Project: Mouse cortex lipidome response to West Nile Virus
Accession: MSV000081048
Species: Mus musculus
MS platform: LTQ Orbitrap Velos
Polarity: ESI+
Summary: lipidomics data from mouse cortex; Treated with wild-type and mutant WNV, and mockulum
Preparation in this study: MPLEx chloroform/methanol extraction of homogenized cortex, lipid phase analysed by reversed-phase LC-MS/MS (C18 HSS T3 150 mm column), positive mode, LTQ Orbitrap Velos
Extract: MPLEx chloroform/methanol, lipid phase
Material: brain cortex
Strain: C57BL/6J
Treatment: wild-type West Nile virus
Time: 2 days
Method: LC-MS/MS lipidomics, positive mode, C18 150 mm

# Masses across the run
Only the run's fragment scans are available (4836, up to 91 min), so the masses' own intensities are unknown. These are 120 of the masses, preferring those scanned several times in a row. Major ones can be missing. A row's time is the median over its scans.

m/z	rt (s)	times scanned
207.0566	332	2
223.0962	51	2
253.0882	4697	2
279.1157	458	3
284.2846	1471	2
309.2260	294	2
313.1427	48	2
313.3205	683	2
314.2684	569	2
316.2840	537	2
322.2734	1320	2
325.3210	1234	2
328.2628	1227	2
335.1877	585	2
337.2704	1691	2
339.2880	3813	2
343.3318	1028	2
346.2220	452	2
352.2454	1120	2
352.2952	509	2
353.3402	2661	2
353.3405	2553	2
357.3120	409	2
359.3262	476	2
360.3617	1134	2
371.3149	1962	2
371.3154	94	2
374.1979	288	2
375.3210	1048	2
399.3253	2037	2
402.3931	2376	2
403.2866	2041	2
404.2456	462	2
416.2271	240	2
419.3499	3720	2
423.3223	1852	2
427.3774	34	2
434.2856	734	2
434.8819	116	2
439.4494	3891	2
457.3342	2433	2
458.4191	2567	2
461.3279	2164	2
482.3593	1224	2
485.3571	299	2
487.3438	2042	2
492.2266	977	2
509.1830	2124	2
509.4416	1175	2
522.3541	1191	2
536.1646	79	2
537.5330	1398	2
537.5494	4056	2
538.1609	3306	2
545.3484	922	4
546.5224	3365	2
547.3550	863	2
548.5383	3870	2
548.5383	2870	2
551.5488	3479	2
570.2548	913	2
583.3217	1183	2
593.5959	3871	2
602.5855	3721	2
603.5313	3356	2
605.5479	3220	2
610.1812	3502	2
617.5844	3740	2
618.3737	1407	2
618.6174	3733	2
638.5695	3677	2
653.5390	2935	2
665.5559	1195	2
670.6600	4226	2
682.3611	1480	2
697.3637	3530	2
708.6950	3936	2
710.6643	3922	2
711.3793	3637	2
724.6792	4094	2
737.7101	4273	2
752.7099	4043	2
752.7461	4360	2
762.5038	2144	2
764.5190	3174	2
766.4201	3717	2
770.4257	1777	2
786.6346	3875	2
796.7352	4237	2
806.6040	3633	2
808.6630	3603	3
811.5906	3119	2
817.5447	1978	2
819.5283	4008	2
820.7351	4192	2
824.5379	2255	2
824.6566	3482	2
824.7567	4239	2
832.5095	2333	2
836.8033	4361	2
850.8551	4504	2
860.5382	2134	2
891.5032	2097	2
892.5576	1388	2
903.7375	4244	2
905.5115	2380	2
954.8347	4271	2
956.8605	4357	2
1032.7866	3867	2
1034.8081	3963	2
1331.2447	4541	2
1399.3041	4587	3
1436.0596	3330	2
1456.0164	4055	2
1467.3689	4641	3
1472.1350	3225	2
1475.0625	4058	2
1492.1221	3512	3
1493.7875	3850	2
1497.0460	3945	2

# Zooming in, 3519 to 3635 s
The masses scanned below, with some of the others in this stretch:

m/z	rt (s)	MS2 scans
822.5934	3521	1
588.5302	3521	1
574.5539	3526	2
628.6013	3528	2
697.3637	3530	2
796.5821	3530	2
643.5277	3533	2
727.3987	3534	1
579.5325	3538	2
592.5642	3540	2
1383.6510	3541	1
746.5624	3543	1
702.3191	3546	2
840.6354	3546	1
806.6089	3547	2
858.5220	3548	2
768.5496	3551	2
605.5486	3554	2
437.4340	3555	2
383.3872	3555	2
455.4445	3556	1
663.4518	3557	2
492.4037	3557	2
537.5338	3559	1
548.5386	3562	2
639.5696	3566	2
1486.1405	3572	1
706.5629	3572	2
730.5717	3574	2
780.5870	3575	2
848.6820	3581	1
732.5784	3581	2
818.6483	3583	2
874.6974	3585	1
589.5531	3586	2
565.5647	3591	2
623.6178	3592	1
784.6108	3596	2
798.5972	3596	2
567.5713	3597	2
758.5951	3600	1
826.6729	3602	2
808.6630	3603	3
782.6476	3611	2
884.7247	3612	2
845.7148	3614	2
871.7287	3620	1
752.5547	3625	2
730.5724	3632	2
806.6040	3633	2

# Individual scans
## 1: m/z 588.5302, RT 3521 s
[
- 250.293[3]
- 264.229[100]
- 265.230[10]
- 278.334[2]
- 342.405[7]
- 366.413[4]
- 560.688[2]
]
Tentatively the lipid Cer 36:1;O2 (C36H71NO3, [M+Na]+). This ion alone may not settle the call.
Peak assignments:
- m/z 264.229 C15H31NNaO+

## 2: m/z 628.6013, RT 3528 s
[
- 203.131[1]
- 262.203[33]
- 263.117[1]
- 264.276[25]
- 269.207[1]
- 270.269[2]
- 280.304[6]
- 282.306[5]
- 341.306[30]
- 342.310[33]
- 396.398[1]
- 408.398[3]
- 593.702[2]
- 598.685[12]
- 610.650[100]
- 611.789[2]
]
The ion is C42H78NO2+. This scan alone may not settle the call. Much of the strong signal is not assigned to this ion.

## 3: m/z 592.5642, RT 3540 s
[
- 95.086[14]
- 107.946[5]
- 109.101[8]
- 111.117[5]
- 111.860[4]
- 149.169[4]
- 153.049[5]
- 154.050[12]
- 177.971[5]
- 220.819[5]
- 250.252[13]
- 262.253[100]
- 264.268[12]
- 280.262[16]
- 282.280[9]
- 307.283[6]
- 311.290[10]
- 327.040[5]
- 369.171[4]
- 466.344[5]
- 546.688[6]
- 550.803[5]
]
Tentatively the lipid Cer 38:2;O2 (C38H73NO3, [M+H]+).
Peak assignments:
- m/z 95.086 C7H11+
- m/z 109.101 C8H13+
- m/z 111.117 C8H15+
- m/z 250.252 C17H32N+
- m/z 262.253 C18H32N+
- m/z 264.268 C18H34N+
- m/z 280.262 C18H34NO+
- m/z 282.280 C18H36NO+

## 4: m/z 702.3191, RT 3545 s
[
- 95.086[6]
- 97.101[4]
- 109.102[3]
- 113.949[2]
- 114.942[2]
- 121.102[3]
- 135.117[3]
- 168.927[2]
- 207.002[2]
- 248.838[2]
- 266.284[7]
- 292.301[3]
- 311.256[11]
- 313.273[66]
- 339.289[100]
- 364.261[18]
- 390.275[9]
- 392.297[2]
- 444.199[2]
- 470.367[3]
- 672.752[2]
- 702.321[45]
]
Low-mass fragments fit 95.086 C7H11+. Ranked ion formulas (unconfirmed): C31H54NNaO13P+, score 0.20; C39H48N3O7S+, score 0.09. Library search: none.

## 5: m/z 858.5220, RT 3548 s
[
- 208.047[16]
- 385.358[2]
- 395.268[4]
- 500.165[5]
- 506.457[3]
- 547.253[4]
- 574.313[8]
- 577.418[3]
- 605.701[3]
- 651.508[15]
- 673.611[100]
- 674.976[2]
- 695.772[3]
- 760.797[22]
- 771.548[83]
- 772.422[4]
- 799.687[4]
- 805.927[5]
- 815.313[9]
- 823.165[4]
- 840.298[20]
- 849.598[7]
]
The ion is C46H78NNaO10P+. This scan alone may not settle the call.

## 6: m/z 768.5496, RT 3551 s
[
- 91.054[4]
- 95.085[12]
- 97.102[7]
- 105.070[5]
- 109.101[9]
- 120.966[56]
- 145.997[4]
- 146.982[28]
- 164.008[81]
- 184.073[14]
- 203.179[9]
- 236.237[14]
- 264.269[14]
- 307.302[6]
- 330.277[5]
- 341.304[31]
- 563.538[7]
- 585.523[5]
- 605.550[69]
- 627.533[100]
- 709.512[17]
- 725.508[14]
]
The ion is C41H80NNaO8P+.
Peak assignments:
- m/z 91.054 C7H7+
- m/z 95.085 C7H11+
- m/z 97.102 C7H13+
- m/z 105.070 C8H9+
- m/z 109.101 C8H13+
- m/z 146.982 C2H5NaO4P+
- m/z 164.008 C2H8NNaO4P+
- m/z 203.179 C15H23+
- m/z 236.237 C16H30N+
- m/z 264.269 C18H34N+
- m/z 330.277 C20H37NNaO+
- m/z 341.304 C21H41O3+
- m/z 627.533 C39H72NaO4+
- m/z 709.512 C39H75NaO7P+ (loss of C2H5NO)
- m/z 725.508 C39H75NaO8P+ (loss of C2H5N)

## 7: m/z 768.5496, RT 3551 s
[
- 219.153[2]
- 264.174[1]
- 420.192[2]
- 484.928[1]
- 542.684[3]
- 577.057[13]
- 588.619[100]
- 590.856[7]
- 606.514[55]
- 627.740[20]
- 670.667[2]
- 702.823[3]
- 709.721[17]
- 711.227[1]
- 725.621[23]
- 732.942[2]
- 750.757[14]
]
The ion is C41H80NNaO8P+. This scan alone may not settle the call. Much of the strong signal is not assigned to this ion.

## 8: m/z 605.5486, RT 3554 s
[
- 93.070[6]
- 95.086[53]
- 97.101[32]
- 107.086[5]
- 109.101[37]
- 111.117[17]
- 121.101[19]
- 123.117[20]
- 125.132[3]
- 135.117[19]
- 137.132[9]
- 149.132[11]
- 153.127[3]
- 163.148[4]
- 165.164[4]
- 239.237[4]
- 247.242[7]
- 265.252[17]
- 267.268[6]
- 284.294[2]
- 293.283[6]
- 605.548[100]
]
The ion is C39H73O4+.
Peak assignments:
- m/z 93.070 C7H9+
- m/z 95.086 C7H11+
- m/z 97.101 C7H13+
- m/z 107.086 C8H11+
- m/z 109.101 C8H13+
- m/z 111.117 C8H15+
- m/z 121.101 C9H13+
- m/z 123.117 C9H15+
- m/z 125.132 C9H17+
- m/z 135.117 C10H15+
- m/z 137.132 C10H17+
- m/z 149.132 C11H17+
- m/z 153.127 C10H17O+
- m/z 163.148 C12H19+
- m/z 165.164 C12H21+
- m/z 239.237 C16H31O+
- m/z 247.242 C18H31+
- m/z 265.252 C18H33O+
- m/z 267.268 C18H35O+
- m/z 293.283 C20H37O+
- m/z 605.548 C39H73O4+ precursor

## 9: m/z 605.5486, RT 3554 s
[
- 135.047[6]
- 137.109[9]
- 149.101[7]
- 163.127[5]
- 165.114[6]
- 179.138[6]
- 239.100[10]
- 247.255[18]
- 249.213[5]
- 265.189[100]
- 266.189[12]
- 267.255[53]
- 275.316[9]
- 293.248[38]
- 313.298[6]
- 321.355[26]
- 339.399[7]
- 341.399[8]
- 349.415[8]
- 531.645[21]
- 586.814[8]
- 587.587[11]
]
Tentative composition C39H73O4+.

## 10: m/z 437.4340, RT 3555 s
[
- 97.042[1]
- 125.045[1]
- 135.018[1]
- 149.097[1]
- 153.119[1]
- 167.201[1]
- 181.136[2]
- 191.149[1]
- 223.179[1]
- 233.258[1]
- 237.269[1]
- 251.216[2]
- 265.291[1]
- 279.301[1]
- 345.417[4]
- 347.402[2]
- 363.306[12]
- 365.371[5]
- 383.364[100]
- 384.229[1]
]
Tentative composition C29H57O2+. This ion alone may not settle the call. Much of the strong signal is not assigned to this ion.

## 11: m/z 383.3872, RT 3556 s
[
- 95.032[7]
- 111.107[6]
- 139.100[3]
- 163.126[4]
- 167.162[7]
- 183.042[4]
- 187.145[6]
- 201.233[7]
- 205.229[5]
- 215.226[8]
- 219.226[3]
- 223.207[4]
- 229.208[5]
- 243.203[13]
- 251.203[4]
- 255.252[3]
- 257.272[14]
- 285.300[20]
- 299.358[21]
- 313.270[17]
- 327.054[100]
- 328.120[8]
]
Tentative composition C25H51O2+. Much of the strong signal is not assigned to this ion.

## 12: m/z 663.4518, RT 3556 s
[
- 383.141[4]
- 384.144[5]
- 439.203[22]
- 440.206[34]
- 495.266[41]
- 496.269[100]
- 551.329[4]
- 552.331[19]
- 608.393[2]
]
Tentatively Tris(2,4-di-tert-butylphenyl)phosphate, CC(C)(C)c1ccc(OP(=O)(Oc2ccc(C(C)(C)C)cc2C(C)(C)C)Oc2ccc(C(C)(C)C)cc2C(C)(C)C)c(C(C)(C)C)c1 (C42H63O4P, [M+H]+).

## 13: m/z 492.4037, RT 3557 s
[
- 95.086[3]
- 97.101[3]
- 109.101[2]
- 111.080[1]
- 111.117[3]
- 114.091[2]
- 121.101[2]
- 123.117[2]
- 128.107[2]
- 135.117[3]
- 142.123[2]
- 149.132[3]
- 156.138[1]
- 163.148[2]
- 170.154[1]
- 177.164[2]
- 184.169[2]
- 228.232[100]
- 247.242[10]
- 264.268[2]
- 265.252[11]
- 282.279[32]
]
Tentative composition C30H54NO4+. This scan alone may not settle the call.
Peak assignments:
- m/z 228.232 C14H30NO+
- m/z 247.242 C18H31+
- m/z 265.252 C18H33O+
- m/z 282.279 C18H36NO+

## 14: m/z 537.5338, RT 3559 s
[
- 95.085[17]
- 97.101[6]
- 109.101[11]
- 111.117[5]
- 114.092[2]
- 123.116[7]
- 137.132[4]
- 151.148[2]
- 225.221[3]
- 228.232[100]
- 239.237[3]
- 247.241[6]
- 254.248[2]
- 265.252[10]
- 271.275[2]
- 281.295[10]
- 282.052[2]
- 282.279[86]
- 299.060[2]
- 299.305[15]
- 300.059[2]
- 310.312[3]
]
C34H69N2O2+; most likely C34H68N2O2 as [M+H]+. No structure assigned. Likely class: Fatty Acyls.
Peak assignments:
- m/z 95.085 C7H11+
- m/z 97.101 C7H13+
- m/z 109.101 C8H13+
- m/z 111.117 C8H15+
- m/z 123.116 C9H15+
- m/z 228.232 C14H30NO+
- m/z 247.241 C18H31+
- m/z 265.252 C18H33O+
- m/z 281.295 C18H37N2+
- m/z 282.279 C18H36NO+
- m/z 299.305 C18H39N2O+

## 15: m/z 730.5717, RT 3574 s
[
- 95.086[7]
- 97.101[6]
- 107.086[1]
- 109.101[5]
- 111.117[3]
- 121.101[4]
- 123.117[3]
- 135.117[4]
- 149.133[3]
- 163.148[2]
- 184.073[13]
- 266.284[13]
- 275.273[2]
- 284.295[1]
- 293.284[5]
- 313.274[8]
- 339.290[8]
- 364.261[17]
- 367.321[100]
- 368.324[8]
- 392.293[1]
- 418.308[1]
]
The ion is C41H81NO7P+. Likely class: Glycerophospholipids.
Peak assignments:
- m/z 95.086 C7H11+
- m/z 97.101 C7H13+
- m/z 109.101 C8H13+
- m/z 121.101 C9H13+
- m/z 135.117 C10H15+
- m/z 184.073 C5H15NO4P+
- m/z 266.284 C18H36N+
- m/z 293.284 C20H37O+
- m/z 313.274 C19H37O3+
- m/z 339.290 C21H39O3+
- m/z 364.261 C18H39NO4P+
- m/z 367.321 C23H43O3+

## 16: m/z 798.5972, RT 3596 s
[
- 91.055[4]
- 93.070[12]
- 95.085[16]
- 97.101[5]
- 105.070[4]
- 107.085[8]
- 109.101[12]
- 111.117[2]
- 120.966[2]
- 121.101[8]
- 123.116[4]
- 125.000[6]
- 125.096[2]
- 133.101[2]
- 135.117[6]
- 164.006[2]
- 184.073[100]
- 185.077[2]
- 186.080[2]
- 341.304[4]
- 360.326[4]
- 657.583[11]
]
The ion is C45H85NO8P+.
Peak assignments:
- m/z 93.070 C7H9+
- m/z 95.085 C7H11+
- m/z 97.101 C7H13+
- m/z 107.085 C8H11+
- m/z 109.101 C8H13+
- m/z 121.101 C9H13+
- m/z 125.000 C2H6O4P+
- m/z 135.117 C10H15+
- m/z 184.073 C5H15NO4P+
- m/z 341.304 C21H41O3+
- m/z 360.326 C24H42NO+
- m/z 657.583 C43H77O4+

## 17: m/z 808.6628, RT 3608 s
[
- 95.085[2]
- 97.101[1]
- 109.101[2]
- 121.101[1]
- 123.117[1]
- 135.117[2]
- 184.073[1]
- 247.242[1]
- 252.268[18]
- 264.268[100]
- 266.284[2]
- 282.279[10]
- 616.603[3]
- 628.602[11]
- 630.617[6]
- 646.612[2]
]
HexCer 18:1;O2/24:2, C48H89NO8, [M+H]+; hexosylceramide by its class-specific fragments. Double-bond positions are not determined.
Peak assignments:
- m/z 252.268 C17H34N+
- m/z 264.268 C18H34N+
- m/z 282.279 C18H36NO+
- m/z 628.602 C42H78NO2+
- m/z 630.617 C42H80NO2+

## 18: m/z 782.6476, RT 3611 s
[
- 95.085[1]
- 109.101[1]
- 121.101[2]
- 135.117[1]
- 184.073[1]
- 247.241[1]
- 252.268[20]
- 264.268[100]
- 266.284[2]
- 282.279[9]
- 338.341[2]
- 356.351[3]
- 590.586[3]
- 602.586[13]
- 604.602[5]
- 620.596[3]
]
hexosylceramide; HexCer 18:1;O2/22:1; C46H87NO8; [M+H]+. Double-bond positions are not determined.
Peak assignments:
- m/z 252.268 C17H34N+
- m/z 264.268 C18H34N+
- m/z 282.279 C18H36NO+
- m/z 602.586 C40H76NO2+
- m/z 604.602 C40H78NO2+

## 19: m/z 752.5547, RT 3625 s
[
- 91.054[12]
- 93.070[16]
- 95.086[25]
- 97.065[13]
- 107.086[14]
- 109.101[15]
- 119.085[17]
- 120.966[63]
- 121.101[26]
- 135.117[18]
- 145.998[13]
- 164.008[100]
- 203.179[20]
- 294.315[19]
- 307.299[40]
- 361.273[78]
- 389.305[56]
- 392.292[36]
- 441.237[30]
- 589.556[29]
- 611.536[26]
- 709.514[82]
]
The ion is C41H80NNaO7P+. This ion alone may not settle the call.
Peak assignments:
- m/z 91.054 C7H7+
- m/z 93.070 C7H9+
- m/z 95.086 C7H11+
- m/z 97.065 C6H9O+
- m/z 107.086 C8H11+
- m/z 109.101 C8H13+
- m/z 119.085 C9H11+
- m/z 121.101 C9H13+
- m/z 135.117 C10H15+
- m/z 145.998 C2H6NNaO3P+
- m/z 164.008 C2H8NNaO4P+
- m/z 203.179 C15H23+
- m/z 294.315 C20H40N+
- m/z 307.299 C21H39O+
- m/z 361.273 C23H37O3+
- m/z 389.305 C25H41O3+
- m/z 441.237 C21H39NaO6P+
- m/z 589.556 C39H73O3+
- m/z 611.536 C39H72NaO3+
- m/z 709.514 C39H75NaO7P+ (loss of C2H5N)

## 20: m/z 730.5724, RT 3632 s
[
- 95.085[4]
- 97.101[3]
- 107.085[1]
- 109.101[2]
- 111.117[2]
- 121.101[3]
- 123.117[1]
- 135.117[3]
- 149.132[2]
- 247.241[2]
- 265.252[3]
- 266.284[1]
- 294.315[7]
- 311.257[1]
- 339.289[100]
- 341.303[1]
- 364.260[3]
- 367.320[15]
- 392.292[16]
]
The ion is C41H81NO7P+.
Peak assignments:
- m/z 294.315 C20H40N+
- m/z 339.289 C21H39O3+
- m/z 367.320 C23H43O3+
- m/z 392.292 C20H43NO4P+

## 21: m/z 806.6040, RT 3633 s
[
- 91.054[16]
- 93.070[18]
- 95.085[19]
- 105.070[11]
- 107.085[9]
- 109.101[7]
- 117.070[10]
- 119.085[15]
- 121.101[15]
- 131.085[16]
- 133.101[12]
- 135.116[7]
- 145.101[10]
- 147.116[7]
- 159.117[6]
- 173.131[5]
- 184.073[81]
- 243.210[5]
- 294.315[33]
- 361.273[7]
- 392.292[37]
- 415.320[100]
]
Tentative composition C47H85NO7P+.
Peak assignments:
- m/z 91.054 C7H7+
- m/z 93.070 C7H9+
- m/z 95.085 C7H11+
- m/z 105.070 C8H9+
- m/z 107.085 C8H11+
- m/z 109.101 C8H13+
- m/z 117.070 C9H9+
- m/z 119.085 C9H11+
- m/z 121.101 C9H13+
- m/z 131.085 C10H11+
- m/z 133.101 C10H13+
- m/z 135.116 C10H15+
- m/z 145.101 C11H13+
- m/z 147.116 C11H15+
- m/z 159.117 C12H15+
- m/z 173.131 C13H17+
- m/z 184.073 C5H15NO4P+
- m/z 243.210 C18H27+
- m/z 294.315 C20H40N+
- m/z 361.273 C23H37O3+
- m/z 392.292 C20H43NO4P+
- m/z 415.320 C27H43O3+

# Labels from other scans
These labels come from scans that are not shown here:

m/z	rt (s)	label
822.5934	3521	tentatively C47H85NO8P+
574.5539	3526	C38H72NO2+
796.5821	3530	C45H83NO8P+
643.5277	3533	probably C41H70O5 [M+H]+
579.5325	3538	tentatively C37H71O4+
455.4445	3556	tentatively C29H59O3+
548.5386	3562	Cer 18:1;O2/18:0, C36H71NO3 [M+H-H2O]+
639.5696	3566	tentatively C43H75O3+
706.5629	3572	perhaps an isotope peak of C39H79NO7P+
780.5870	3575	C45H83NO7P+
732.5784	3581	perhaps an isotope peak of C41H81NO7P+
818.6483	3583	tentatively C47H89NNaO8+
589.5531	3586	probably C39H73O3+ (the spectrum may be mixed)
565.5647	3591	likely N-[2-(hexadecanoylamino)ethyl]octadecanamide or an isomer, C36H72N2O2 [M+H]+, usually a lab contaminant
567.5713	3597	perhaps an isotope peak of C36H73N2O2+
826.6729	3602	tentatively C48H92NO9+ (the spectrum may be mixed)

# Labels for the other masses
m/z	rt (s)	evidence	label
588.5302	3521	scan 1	tentatively Cer 36:1;O2, C36H71NO3 [M+Na]+
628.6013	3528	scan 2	probably C42H78NO2+ (the spectrum may be mixed)
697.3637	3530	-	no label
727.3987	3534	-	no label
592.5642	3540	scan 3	tentatively Cer 38:2;O2, C38H73NO3 [M+H]+
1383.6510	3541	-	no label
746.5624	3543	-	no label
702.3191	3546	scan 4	no label
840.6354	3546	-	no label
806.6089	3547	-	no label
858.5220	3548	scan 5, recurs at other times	probably C46H78NNaO10P+ (perhaps background, or a peak's tail)
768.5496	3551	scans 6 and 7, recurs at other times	C41H80NNaO8P+ (perhaps background, or a peak's tail)
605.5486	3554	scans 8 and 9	C39H73O4+
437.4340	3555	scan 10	tentatively C29H57O2+ (the spectrum may be mixed)
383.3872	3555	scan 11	tentatively C25H51O2+ (the spectrum may be mixed)
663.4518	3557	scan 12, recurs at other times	tentatively Tris(2,4-di-tert-butylphenyl)phosphate, C42H63O4P [M+H]+, usually a lab contaminant (perhaps background, or a peak's tail)
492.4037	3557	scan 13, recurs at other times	tentatively C30H54NO4+ (perhaps background, or a peak's tail)
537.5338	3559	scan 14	probably C34H68N2O2 [M+H]+
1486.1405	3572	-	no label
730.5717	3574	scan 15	C41H81NO7P+
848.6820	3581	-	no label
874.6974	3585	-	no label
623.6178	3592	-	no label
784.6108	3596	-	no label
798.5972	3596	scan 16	C45H85NO8P+
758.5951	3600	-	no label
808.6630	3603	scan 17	HexCer 18:1;O2/24:2, C48H89NO8 [M+H]+
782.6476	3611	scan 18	HexCer 18:1;O2/22:1, C46H87NO8 [M+H]+
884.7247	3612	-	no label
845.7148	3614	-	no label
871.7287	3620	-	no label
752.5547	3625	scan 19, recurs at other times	probably C41H80NNaO7P+ (perhaps background, or a peak's tail)
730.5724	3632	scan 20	C41H81NO7P+
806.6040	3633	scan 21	tentatively C47H85NO7P+